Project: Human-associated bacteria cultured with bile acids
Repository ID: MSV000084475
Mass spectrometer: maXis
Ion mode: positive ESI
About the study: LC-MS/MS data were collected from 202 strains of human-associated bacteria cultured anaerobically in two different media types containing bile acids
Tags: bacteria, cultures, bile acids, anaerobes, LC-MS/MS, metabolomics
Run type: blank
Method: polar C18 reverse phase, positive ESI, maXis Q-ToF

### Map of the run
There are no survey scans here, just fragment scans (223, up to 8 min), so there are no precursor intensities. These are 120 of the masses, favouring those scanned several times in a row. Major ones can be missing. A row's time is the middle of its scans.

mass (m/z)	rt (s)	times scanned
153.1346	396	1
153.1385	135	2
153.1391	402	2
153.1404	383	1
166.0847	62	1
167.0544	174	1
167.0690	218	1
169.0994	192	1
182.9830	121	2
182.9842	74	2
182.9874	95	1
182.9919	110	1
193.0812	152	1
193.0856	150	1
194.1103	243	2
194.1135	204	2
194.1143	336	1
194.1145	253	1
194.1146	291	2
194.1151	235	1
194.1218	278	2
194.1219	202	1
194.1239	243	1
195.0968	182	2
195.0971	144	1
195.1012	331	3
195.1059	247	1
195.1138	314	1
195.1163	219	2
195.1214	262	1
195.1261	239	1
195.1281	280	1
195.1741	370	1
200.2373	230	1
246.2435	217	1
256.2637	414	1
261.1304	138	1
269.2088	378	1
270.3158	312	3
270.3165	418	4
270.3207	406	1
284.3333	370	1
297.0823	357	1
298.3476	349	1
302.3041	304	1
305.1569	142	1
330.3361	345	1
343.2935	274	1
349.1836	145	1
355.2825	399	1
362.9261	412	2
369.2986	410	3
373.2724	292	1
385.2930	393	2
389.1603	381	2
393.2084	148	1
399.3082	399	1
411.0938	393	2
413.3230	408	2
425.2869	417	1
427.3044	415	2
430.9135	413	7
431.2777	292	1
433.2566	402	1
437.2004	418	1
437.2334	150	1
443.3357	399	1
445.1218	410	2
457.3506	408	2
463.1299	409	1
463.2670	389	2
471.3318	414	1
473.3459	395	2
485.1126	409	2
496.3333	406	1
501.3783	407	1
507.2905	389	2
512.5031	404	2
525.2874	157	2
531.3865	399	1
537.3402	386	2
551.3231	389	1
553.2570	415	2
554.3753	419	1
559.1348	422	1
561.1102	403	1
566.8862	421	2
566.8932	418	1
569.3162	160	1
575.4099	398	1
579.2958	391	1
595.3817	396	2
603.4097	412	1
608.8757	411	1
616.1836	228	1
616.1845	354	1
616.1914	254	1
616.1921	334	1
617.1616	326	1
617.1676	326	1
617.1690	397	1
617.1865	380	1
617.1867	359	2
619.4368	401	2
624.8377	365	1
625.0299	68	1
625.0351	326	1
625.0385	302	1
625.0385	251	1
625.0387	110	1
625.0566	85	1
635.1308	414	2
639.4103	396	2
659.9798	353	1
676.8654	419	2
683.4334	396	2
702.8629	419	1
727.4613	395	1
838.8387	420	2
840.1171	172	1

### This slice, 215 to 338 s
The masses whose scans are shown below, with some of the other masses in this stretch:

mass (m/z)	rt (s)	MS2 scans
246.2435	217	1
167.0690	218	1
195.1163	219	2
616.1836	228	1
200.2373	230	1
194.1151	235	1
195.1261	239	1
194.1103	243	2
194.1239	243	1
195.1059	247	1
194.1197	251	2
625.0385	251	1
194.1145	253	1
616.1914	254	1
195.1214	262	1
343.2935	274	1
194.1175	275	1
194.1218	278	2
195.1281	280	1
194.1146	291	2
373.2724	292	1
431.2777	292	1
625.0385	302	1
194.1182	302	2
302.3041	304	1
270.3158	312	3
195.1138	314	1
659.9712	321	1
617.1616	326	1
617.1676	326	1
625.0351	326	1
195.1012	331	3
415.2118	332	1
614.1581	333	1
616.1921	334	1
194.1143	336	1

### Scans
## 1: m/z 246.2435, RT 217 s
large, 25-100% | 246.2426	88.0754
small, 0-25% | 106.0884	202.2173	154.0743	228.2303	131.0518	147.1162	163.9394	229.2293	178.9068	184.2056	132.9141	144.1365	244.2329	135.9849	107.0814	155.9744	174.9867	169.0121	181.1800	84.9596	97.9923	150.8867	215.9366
Composition C14H32NO2+; not identified further.

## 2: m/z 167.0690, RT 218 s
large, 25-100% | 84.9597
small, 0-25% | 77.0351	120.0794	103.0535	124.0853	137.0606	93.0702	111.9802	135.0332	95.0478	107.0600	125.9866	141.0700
Reads as inorganic or metal-containing ion. A better scan would help confirm this.

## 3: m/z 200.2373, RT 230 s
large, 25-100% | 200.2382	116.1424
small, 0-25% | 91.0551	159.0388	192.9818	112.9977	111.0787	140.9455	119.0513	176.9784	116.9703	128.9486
Ion formula probably C13H30N+.

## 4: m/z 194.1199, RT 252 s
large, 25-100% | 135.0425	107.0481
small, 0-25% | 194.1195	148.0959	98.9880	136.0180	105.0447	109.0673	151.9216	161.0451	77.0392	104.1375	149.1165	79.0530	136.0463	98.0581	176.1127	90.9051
Small ions: 77.0392 C6H5+. No formula scored well. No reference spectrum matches.

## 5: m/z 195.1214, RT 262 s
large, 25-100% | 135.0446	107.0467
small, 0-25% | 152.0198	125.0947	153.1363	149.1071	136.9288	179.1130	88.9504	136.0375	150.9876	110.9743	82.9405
Ion formula probably C11H16NO2+. What was isolated is the M+1 isotope of that ion.

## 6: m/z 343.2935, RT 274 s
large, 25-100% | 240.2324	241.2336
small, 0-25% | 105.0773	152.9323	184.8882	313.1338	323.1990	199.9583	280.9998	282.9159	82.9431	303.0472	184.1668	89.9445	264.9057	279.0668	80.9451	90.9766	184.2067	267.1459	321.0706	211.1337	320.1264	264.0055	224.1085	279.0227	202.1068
Composition C19H39N2O3+; not identified further. Class: Carboxylic acids and derivatives. A better scan would help confirm this.
Peaks: 184.2067: C12H26N+ (loss of C7H13NO3) | 240.2324: C15H30NO+ (loss of C4H9NO2)

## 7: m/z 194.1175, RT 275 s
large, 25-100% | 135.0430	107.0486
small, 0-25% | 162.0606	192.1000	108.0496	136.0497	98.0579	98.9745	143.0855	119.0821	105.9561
Composition C11H16NO2+; not identified further. A better scan would help confirm this.

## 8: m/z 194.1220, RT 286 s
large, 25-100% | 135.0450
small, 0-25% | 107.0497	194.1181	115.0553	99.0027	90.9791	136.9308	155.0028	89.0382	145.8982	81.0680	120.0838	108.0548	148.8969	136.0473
No formula scored well. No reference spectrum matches.

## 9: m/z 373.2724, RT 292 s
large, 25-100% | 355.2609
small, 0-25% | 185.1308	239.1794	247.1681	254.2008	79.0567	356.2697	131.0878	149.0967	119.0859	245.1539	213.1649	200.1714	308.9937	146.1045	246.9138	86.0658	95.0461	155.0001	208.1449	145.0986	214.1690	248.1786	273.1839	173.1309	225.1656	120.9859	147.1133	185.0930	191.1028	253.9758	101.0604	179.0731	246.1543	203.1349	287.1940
Composition C24H37O3+; not identified further. A better scan would help confirm this.

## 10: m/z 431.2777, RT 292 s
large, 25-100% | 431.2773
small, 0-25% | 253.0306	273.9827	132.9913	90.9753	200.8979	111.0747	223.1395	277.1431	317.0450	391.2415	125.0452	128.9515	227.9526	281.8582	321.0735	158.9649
Composition C24H40NaO5+; not identified further. A better scan would help confirm this.

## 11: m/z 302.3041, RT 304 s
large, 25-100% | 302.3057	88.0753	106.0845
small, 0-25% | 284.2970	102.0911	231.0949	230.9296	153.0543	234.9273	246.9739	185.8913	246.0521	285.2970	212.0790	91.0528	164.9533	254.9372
Ion formula probably C18H40NO2+.

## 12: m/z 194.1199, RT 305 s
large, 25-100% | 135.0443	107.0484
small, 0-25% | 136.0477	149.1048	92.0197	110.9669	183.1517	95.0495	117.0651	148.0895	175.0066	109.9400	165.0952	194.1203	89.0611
Small ions: 95.0495 C6H7O+. No formula scored well. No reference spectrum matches.

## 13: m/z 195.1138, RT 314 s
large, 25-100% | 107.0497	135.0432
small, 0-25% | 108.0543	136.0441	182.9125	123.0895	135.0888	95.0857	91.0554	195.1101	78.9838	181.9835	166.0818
Composition C10H15N2O2+; not identified further. A better scan would help confirm this.
Peaks: 95.0857: C7H11+ (loss of C3H4N2O2) | 107.0497: C7H7O+ (loss of C3H8N2O) | 135.0432: C8H7O2+ (loss of C2H8N2)

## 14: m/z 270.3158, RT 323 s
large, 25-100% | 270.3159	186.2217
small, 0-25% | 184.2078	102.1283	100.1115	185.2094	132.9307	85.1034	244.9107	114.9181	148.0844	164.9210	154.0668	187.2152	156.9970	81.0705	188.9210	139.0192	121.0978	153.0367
Composition C18H40N+; not identified further. Class: Organonitrogen compounds. A better scan would help confirm this.
Peaks: 102.1283: C6H16N+ (loss of C12H24) | 186.2217: C12H28N+ (loss of C6H12) | 270.3159: C18H40N+ precursor

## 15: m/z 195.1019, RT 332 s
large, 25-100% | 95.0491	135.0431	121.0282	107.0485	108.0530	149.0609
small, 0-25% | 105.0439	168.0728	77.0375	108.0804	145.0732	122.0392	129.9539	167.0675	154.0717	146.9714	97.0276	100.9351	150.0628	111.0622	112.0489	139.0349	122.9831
Likely formula C11H14O3 ([M+H]+, ion C11H15O3+). A better scan would help confirm this.
Candidates for C11H14O3 [M+H]+, with the chance of each: Butyl paraben, CCCCOC(=O)c1ccc(O)cc1: 0.15 | Isobutyl 4-hydroxybenzoate, CC(C)COC(=O)c1ccc(O)cc1: 0.05 | something else: 0.80
Peaks: 95.0491: C6H7O+ (loss of C5H8O2) | 97.0276: C5H5O2+ (loss of C6H10O) | 107.0485: C7H7O+ (loss of C4H8O2) | 121.0282: C7H5O2+ (loss of C4H10O) | 135.0431: C8H7O2+ (loss of C3H8O)

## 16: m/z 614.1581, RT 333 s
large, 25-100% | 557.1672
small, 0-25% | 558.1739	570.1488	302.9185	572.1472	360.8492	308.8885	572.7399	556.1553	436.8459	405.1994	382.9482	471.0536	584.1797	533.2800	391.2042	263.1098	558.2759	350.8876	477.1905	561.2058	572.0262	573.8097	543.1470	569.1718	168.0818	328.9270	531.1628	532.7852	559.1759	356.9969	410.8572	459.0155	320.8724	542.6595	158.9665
Losses from the precursor: C2H2O to 572.1472. Small ions: 168.0818 C12H10N+. No formula scored well. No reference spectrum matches.

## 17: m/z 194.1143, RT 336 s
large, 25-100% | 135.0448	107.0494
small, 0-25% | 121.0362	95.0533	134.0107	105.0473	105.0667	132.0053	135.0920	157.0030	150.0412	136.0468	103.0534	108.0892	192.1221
No formula scored well. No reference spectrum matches.

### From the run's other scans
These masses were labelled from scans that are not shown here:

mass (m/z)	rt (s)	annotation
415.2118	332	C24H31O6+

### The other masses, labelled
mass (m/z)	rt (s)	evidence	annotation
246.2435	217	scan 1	probably C14H32NO2+
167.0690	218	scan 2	probably an inorganic or metal-containing ion
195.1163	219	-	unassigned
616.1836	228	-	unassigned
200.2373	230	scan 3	tentatively C13H30N+
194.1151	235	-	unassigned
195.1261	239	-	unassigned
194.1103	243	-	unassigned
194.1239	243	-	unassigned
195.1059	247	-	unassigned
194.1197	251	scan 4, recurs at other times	unassigned (perhaps background, or a peak's tail)
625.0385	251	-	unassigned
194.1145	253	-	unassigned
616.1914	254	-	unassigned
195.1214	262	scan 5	perhaps an isotope peak of C11H16NO2+
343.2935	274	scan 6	probably C19H39N2O3+
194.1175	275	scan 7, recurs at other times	probably C11H16NO2+ (perhaps background, or a peak's tail)
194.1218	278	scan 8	unassigned
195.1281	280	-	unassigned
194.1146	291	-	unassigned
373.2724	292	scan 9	probably C24H37O3+
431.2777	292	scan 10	probably C24H40NaO5+
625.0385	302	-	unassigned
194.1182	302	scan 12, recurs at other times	unassigned (perhaps background, or a peak's tail)
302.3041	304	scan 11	tentatively C18H40NO2+
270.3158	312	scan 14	probably C18H40N+
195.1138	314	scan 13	probably C10H15N2O2+
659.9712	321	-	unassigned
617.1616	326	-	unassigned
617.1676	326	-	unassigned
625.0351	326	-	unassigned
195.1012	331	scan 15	probably C11H14O3 [M+H]+
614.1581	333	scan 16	unassigned
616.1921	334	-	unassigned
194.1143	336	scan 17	unassigned